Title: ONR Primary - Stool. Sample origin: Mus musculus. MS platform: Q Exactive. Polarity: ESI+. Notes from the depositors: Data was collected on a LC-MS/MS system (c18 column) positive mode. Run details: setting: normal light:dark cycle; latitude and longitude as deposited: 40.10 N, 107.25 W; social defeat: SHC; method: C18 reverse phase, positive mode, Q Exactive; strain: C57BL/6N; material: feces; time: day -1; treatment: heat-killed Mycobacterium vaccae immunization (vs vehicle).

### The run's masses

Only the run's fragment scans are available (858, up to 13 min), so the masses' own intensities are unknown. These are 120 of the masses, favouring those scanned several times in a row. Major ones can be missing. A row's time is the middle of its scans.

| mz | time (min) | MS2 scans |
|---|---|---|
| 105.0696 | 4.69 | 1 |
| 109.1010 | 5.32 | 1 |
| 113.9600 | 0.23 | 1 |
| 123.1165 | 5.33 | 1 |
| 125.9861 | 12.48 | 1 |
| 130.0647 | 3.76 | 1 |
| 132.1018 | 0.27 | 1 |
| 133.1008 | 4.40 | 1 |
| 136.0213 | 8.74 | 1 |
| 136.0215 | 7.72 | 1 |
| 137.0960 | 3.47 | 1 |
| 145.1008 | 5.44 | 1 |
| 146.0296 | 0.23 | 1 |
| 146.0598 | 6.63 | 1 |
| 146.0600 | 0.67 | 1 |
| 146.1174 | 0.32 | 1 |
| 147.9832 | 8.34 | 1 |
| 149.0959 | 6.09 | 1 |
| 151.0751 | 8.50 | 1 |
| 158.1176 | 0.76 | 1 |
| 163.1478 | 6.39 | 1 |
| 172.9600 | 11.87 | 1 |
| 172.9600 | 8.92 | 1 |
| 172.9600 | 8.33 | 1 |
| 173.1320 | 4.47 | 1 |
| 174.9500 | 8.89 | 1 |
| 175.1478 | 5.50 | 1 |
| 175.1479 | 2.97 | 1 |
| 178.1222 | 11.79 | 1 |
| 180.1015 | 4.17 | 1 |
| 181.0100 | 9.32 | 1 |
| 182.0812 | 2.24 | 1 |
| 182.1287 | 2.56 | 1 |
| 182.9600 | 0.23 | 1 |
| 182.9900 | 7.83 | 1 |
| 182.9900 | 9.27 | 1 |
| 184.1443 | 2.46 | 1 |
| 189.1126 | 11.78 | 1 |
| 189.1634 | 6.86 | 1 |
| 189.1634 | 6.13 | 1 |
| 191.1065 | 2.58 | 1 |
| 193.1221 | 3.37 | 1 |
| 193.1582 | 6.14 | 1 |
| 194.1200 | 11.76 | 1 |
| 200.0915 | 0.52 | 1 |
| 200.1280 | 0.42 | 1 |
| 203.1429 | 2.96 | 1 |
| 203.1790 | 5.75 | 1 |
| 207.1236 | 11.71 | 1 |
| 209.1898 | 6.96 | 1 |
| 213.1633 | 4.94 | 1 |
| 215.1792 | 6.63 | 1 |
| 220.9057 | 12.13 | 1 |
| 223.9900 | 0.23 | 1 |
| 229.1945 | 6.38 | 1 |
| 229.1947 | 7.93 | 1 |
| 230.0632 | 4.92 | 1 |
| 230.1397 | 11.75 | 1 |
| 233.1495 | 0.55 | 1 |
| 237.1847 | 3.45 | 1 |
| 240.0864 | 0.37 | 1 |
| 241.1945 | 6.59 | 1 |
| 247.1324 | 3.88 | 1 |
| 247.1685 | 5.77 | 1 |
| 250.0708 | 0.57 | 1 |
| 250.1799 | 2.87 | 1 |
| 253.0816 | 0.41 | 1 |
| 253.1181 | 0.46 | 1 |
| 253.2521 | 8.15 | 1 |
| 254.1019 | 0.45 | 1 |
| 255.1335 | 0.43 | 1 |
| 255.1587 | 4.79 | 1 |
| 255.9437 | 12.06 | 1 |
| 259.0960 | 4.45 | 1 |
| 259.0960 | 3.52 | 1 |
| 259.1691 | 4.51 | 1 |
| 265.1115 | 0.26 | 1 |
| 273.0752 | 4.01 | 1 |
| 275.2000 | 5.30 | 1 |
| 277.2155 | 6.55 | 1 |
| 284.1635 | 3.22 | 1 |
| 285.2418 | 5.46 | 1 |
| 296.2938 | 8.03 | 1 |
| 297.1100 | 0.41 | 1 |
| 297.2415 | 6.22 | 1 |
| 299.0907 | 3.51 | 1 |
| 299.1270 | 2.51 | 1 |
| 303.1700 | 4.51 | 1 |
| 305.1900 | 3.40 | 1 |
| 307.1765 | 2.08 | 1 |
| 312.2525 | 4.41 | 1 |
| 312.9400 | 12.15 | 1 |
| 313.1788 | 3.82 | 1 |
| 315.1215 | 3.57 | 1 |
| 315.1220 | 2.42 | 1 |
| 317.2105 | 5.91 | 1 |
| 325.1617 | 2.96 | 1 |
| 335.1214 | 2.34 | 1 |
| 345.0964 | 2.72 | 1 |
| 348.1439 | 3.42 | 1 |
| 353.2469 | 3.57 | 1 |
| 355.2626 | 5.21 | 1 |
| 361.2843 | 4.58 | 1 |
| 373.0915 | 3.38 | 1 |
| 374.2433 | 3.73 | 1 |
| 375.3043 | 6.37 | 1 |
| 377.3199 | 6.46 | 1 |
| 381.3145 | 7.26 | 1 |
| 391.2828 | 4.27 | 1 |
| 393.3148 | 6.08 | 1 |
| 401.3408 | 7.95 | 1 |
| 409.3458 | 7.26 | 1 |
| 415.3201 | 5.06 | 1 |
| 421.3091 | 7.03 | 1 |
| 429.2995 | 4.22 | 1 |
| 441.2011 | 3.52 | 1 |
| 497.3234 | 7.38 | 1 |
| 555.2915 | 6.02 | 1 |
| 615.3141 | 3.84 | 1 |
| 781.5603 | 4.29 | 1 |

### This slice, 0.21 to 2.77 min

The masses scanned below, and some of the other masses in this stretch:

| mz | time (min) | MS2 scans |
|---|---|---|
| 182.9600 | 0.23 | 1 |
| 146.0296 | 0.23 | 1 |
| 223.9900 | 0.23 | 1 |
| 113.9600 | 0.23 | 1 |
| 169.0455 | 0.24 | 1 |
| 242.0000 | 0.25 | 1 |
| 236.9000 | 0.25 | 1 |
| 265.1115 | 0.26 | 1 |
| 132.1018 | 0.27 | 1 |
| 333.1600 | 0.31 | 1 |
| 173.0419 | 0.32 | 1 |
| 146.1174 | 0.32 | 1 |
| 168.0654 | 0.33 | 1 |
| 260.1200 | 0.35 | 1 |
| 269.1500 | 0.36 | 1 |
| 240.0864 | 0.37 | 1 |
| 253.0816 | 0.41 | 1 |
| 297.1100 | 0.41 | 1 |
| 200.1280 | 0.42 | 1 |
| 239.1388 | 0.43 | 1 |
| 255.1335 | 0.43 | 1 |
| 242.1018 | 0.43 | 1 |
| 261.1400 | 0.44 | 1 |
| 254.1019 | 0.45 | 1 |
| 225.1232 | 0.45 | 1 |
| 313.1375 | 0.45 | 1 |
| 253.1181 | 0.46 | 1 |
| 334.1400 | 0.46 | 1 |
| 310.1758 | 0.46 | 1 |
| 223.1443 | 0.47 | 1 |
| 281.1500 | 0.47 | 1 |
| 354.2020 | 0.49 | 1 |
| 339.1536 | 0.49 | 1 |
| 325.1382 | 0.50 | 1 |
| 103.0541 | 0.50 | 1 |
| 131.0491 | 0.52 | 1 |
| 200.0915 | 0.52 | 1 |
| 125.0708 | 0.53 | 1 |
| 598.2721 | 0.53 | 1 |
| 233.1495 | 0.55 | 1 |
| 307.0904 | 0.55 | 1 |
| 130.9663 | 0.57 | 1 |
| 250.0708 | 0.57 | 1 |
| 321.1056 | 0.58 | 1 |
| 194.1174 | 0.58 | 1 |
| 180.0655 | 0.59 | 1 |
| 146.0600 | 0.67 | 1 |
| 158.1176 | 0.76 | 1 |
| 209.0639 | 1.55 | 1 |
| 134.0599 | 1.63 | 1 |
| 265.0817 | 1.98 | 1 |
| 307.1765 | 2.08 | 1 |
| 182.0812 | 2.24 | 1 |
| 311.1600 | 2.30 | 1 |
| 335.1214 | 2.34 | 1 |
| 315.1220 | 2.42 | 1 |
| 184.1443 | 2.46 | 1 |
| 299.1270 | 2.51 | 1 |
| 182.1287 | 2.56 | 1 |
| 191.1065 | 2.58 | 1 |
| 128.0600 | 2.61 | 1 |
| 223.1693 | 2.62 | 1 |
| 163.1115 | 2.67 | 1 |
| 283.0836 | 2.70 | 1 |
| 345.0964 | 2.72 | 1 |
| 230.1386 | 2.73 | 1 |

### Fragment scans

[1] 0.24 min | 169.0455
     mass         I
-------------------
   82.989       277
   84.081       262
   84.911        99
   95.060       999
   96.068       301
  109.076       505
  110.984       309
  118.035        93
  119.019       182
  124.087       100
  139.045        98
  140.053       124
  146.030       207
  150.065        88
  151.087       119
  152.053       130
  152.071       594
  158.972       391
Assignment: Formula: undetermined. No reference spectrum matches.

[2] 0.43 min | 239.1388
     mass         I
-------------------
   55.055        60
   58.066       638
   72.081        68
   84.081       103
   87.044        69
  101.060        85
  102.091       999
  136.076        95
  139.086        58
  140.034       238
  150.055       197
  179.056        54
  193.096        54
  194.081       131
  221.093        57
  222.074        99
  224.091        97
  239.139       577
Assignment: Ion C12H19N2O3+, likely [M+H]+ of C12H18N2O3; structure open. This scan alone may not settle the call.
Annotated peaks: 55.055 C4H7+ | 58.066 C3H8N+ | 72.081 C4H10N+ | 84.081 C5H10N+ | 87.044 C4H7O2+ | 101.060 C5H9O2+ | 102.091 C5H12NO+ | 136.076 C8H10NO+ | 139.086 C7H11N2O+ | 140.034 C6H6NO3+ (loss of C6H13N) | 150.055 C8H8NO2+ (loss of C4H11NO) | 193.096 C10H13N2O2+ (loss of C2H6O) | 194.081 C10H12NO3+ (loss of C2H7N) | 239.139 C12H19N2O3+ (precursor)

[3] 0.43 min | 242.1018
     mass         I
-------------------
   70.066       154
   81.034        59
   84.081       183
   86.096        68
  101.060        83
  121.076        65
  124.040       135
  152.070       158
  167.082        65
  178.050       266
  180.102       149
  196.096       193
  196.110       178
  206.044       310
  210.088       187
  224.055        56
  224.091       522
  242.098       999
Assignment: Losses from the precursor: H2O to 224.091, CH2O2 to 196.096. Low-mass fragments fit 152.070 C8H10NO2+, 124.040 C6H6NO2+, 121.076 C7H9N2+, 101.060 C5H9O2+, 86.096 C5H12N+, 84.081 C5H10N+, 81.034 C5H5O+, 70.066 C4H8N+. Formula: undetermined. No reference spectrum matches.

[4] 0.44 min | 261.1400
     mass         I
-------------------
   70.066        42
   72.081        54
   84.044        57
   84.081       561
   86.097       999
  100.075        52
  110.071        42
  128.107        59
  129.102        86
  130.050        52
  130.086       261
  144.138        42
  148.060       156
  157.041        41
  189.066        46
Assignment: Low-mass fragments fit 86.097 C5H12N+, 84.081 C5H10N+, 72.081 C4H10N+. Formula: undetermined. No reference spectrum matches.

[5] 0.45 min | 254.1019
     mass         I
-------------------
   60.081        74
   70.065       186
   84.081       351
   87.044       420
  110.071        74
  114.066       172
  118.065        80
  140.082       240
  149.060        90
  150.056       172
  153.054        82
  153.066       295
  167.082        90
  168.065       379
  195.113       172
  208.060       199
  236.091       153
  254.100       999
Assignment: Losses from the precursor: H2O to 236.091, C2H6O to 208.060. Candidate ion formulas, none certain: C12H16NO5+ 0.88. The first would be C12H15NO5 as [M+H]+. Assuming C12H16NO5+: peaks explained: 236.091 C12H14NO4+, 208.060 C10H10NO4+, 168.065 C8H10NO3+, 153.054 C8H9O3+, 150.056 C8H8NO2+, 149.060 C9H9O2+, 118.065 C8H8N+, 87.044 C4H7O2+, 84.081 C5H10N+, 70.065 C4H8N+, 60.081 C3H10N+. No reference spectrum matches.

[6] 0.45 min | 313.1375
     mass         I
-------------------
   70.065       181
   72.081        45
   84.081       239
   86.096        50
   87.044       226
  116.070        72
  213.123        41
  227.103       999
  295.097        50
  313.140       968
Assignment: Ion formula probably C14H21N2O6+.
Annotated peaks: 70.065 C4H8N+ | 72.081 C4H10N+ | 84.081 C5H10N+ | 86.096 C5H12N+ | 87.044 C4H7O2+ | 116.070 C5H10NO2+ | 213.123 C10H17N2O3+ | 227.103 C10H15N2O4+ (loss of C4H6O2) | 313.140 C14H21N2O6+ (precursor)

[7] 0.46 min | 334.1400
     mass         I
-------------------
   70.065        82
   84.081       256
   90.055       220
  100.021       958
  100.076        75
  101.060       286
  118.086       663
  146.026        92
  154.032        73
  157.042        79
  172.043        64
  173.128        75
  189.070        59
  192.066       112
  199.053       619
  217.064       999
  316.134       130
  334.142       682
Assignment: Low-mass fragments fit 118.086 C5H12NO2+, 101.060 C5H9O2+, 100.076 C5H10NO+, 90.055 C3H8NO2+, 84.081 C5H10N+, 70.065 C4H8N+. Formula: undetermined. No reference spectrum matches.

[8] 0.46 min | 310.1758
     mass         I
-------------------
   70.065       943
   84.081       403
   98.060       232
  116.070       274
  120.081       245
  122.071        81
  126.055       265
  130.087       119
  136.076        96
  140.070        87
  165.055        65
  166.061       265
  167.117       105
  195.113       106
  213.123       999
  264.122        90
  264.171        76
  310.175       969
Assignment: Likely Pro-Pro-Pro, O=C(O)C1CCCN1C(=O)C1CCCN1C(=O)C1CCCN1 or a close isomer (C15H23N3O4, [M+H]+).
Annotated peaks: 70.065 C4H8N+ | 84.081 C5H10N+ | 98.060 C5H8NO+ | 116.070 C5H10NO2+ | 120.081 C8H10N+ | 122.071 C6H8N3+ | 126.055 C6H8NO2+ | 130.087 C6H12NO2+ | 136.076 C8H10NO+ | 140.070 C7H10NO2+ | 165.055 C9H9O3+ | 166.061 C7H8N3O2+ | 167.117 C9H15N2O+ | 195.113 C10H15N2O2+ | 213.123 C10H17N2O3+ (loss of C5H7NO) | 264.122 C14H18NO4+ (loss of CH6N2) | 264.171 C14H22N3O2+ (loss of CH2O2) | 310.175 C15H24N3O4+ (precursor)

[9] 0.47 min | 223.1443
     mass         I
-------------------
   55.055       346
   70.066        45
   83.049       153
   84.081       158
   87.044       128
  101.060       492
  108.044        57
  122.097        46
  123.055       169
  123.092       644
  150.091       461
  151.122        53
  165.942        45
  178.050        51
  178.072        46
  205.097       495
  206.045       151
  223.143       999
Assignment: Ion formula probably C12H19N2O2+. This scan alone may not settle the call.
Annotated peaks: 55.055 C4H7+ | 70.066 C4H8N+ | 83.049 C5H7O+ | 84.081 C5H10N+ | 87.044 C4H7O2+ | 101.060 C5H9O2+ | 108.044 C6H6NO+ | 122.097 C8H12N+ | 123.055 C6H7N2O+ | 123.092 C7H11N2+ | 150.091 C9H12NO+ (loss of C3H7NO) | 151.122 C9H15N2+ (loss of C3H4O2) | 223.143 C12H19N2O2+ (precursor)

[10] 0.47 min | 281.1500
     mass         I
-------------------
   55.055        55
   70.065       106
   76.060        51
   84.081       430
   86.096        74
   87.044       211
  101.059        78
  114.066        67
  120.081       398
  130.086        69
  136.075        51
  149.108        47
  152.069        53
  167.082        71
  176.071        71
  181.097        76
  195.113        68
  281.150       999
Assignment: Ion formula probably C14H21N2O4+. This scan alone may not settle the call.
Annotated peaks: 55.055 C4H7+ | 70.065 C4H8N+ | 84.081 C5H10N+ | 86.096 C5H12N+ | 87.044 C4H7O2+ | 101.059 C5H9O2+ | 120.081 C8H10N+ | 130.086 C6H12NO2+ | 136.075 C8H10NO+ | 149.108 C9H13N2+ | 167.082 C8H11N2O2+ | 176.071 C10H10NO2+ | 181.097 C9H13N2O2+ | 195.113 C10H15N2O2+ (loss of C4H6O2) | 281.150 C14H21N2O4+ (precursor)

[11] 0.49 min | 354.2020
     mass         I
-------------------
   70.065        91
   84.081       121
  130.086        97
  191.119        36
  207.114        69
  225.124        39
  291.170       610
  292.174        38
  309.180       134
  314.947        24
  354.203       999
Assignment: Ion formula probably C17H28N3O5+.
Annotated peaks: 70.065 C4H8N+ | 84.081 C5H10N+ | 130.086 C6H12NO2+ | 191.119 C11H15N2O+ | 225.124 C11H17N2O3+ | 291.170 C16H23N2O3+ (loss of CH5NO2) | 309.180 C16H25N2O4+ (loss of CH3NO) | 354.203 C17H28N3O5+ (precursor)

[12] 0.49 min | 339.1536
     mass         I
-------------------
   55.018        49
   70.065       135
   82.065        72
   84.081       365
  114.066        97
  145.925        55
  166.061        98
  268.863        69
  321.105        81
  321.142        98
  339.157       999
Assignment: Ion C16H23N2O6+, likely [M+H]+ of C16H22N2O6; structure open. This scan alone may not settle the call.
Annotated peaks: 55.018 C3H3O+ | 70.065 C4H8N+ | 82.065 C5H8N+ | 84.081 C5H10N+ | 339.157 C16H23N2O6+ (precursor)

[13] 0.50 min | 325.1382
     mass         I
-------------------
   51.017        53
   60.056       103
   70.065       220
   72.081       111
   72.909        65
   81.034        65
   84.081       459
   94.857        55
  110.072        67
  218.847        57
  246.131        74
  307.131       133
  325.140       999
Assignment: Ion formula probably C15H21N2O6+. This scan alone may not settle the call.
Annotated peaks: 70.065 C4H8N+ | 72.081 C4H10N+ | 81.034 C5H5O+ | 84.081 C5H10N+ | 325.140 C15H21N2O6+ (precursor)

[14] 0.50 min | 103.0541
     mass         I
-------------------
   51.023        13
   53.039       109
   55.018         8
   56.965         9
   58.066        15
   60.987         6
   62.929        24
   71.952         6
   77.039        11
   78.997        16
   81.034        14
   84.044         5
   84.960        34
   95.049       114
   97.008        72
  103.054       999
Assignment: Composition C8H7+; not identified further. This scan alone may not settle the call.

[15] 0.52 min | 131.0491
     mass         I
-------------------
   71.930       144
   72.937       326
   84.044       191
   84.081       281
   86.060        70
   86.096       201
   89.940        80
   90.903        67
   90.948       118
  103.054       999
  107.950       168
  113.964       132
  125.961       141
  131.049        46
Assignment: Losses from the precursor: CO to 103.054. Low-mass fragments fit 103.054 C8H7+, 84.081 C5H10N+. Formula: undetermined. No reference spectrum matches.

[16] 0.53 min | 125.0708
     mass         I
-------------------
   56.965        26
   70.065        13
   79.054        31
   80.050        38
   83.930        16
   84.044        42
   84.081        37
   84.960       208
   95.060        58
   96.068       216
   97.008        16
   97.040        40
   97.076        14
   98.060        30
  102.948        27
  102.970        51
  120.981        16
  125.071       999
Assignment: Ion formula probably C6H9N2O+.
Annotated peaks: 70.065 C4H8N+ (loss of C2HNO) | 80.050 C5H6N+ (loss of CH3NO) | 84.044 C4H6NO+ (loss of C2H3N) | 95.060 C5H7N2+ (loss of CH2O) | 97.040 C4H5N2O+ (loss of C2H4) | 97.076 C5H9N2+ (loss of CO) | 98.060 C5H8NO+ (loss of HCN) | 125.071 C6H9N2O+ (precursor)
Chance of each structure for C6H8N2O [M+H]+: Cn1cnc(CC=O)c1 0.10 | none of these 0.90

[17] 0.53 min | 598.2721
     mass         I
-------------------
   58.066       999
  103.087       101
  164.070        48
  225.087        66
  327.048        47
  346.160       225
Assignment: Low-mass fragments fit 103.087 C4H11N2O+, 58.066 C3H8N+. Formula: undetermined. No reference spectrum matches.

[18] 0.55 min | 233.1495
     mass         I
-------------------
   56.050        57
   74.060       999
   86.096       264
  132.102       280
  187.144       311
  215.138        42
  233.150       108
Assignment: Ion C10H21N2O4+, likely [M+H]+ of C10H20N2O4; structure open. Likely class: Carboxylic acids and derivatives.
Annotated peaks: 56.050 C3H6N+ | 74.060 C3H8NO+ | 86.096 C5H12N+ | 132.102 C6H14NO2+ | 187.144 C9H19N2O2+ (loss of CH2O2) | 233.150 C10H21N2O4+ (precursor)

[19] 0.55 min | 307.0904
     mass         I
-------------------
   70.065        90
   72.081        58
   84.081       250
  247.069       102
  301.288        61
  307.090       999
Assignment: Ion formula probably C12H16N2NaO6+. This scan alone may not settle the call.
Annotated peaks: 70.065 C4H8N+ | 72.081 C4H10N+ | 84.081 C5H10N+ | 247.069 C10H12N2NaO4+ (loss of C2H4O2) | 307.090 C12H16N2NaO6+ (precursor)

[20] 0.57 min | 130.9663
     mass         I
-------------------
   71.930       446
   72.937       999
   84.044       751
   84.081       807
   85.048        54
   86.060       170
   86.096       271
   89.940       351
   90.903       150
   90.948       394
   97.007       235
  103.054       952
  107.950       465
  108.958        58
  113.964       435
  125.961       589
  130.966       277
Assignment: Probably not a sample metabolite as such: iron adduct ion, FeC2H5NO2+.

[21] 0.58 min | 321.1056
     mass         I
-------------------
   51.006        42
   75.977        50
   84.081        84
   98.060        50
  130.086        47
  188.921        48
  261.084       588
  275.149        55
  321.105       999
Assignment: Ion formula probably C13H18N2NaO6+. This scan alone may not settle the call.
Annotated peaks: 84.081 C5H10N+ | 98.060 C5H8NO+ | 130.086 C6H12NO2+ | 261.084 C11H14N2NaO4+ (loss of C2H4O2) | 321.105 C13H18N2NaO6+ (precursor)

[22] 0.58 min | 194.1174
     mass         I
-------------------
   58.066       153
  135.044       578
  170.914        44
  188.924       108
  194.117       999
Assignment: [M]+ of C11H16NO2; a weak lead is (4-carboxyphenyl)methyl-trimethylazanium, C[N+](C)(C)Cc1ccc(C(=O)O)cc1 or something close to it.
Annotated peaks: 58.066 C3H8N+ | 135.044 C8H7O2+ (loss of C3H9N) | 194.117 C11H16NO2+ (precursor)
Chance of each structure for C11H16NO2 [M]+: (4-carboxyphenyl)methyl-trimethylazanium, C[N+](C)(C)Cc1ccc(C(=O)O)cc1 0.39 | (3-carboxyphenyl)methyl-trimethylazanium, C[N+](C)(C)Cc1cccc(C(=O)O)c1 0.03 | none of these 0.58

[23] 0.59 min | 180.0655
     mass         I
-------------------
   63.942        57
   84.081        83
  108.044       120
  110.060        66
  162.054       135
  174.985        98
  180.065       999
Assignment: Ion formula probably C9H10NO3+.
Annotated peaks: 108.044 C6H6NO+ (loss of C3H4O2) | 110.060 C6H8NO+ (loss of C3H2O2) | 162.054 C9H8NO2+ (loss of H2O) | 180.065 C9H10NO3+ (precursor)
Chance of each structure for C9H9NO3 [M+H]+: 3-[6-(hydroxymethyl)-2-pyridinyl]-3-oxopropanal, O=CCC(=O)c1cccc(CO)n1 0.11 | 3-hydroxy-1-(5-methoxy-3-pyridinyl)prop-2-en-1-one, COc1cncc(C(=O)C=CO)c1 0.04 | none of these 0.85

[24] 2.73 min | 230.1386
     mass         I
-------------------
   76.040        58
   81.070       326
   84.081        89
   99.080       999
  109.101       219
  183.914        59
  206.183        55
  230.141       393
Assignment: Composition C11H20NO4+; not identified further.
Annotated peaks: 76.040 C2H6NO2+ | 81.070 C6H9+ | 84.081 C5H10N+ | 99.080 C6H11O+ | 109.101 C8H13+ | 230.141 C11H20NO4+ (precursor)

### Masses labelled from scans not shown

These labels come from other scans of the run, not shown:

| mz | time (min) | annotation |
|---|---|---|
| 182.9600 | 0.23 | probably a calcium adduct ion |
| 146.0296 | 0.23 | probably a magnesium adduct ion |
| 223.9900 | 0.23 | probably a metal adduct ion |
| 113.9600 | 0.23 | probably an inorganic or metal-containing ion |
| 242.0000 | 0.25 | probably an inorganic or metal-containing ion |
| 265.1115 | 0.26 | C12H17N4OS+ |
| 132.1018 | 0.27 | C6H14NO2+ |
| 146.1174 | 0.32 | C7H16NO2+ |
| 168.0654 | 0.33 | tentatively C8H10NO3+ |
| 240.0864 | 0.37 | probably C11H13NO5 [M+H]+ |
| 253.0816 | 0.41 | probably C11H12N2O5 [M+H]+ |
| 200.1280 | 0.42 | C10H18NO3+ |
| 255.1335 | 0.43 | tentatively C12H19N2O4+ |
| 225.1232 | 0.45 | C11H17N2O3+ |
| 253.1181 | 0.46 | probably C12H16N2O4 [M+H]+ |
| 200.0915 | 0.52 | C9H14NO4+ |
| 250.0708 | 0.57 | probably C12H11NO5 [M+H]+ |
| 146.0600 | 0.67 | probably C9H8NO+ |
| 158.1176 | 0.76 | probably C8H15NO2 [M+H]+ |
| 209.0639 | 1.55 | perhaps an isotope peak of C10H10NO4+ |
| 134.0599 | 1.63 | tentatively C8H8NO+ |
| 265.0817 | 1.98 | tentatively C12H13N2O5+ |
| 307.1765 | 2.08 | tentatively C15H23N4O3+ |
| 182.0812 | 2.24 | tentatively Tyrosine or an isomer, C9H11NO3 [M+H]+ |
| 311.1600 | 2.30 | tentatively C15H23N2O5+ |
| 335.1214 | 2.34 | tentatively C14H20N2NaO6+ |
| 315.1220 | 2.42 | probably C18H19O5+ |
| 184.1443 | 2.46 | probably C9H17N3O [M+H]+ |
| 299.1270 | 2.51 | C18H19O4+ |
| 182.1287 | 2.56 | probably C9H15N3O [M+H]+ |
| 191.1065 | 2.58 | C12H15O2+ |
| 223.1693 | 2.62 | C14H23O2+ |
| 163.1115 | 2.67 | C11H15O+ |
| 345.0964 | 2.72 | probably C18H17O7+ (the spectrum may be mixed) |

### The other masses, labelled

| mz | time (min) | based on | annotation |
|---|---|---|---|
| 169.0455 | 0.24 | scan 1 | unlabelled |
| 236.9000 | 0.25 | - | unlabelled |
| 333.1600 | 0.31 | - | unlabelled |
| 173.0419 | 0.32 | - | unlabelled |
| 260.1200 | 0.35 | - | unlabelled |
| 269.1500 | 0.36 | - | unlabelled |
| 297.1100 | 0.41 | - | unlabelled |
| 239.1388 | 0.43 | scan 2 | probably C12H18N2O3 [M+H]+ |
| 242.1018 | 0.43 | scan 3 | unlabelled |
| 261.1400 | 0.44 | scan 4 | unlabelled |
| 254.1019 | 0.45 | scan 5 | unlabelled |
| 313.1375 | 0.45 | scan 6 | tentatively C14H21N2O6+ |
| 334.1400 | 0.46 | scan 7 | unlabelled |
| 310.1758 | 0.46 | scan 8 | likely Pro-Pro-Pro or an isomer, C15H23N3O4 [M+H]+ |
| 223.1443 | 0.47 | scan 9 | tentatively C12H19N2O2+ |
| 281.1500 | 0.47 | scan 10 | tentatively C14H21N2O4+ |
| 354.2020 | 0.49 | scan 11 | tentatively C17H28N3O5+ |
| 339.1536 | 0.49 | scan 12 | probably C16H22N2O6 [M+H]+ |
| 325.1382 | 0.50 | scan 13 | tentatively C15H21N2O6+ |
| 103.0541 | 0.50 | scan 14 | probably C8H7+ |
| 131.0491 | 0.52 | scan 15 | unlabelled |
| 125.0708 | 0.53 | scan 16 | tentatively C6H9N2O+ |
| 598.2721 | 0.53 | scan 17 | unlabelled |
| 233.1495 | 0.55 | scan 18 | probably C10H20N2O4 [M+H]+ |
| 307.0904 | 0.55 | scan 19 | tentatively C12H16N2NaO6+ |
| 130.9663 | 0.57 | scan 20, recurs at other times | probably an iron adduct ion (perhaps background, or a peak's tail) |
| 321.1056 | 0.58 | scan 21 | tentatively C13H18N2NaO6+ |
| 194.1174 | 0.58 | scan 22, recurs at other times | tentatively (4-carboxyphenyl)methyl-trimethylazanium or an isomer, C11H16NO2 [M]+, usually a lab contaminant (perhaps background, or a peak's tail) |
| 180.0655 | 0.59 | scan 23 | tentatively C9H10NO3+ |
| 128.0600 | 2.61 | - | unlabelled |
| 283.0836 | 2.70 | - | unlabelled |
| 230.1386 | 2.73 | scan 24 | C11H20NO4+ |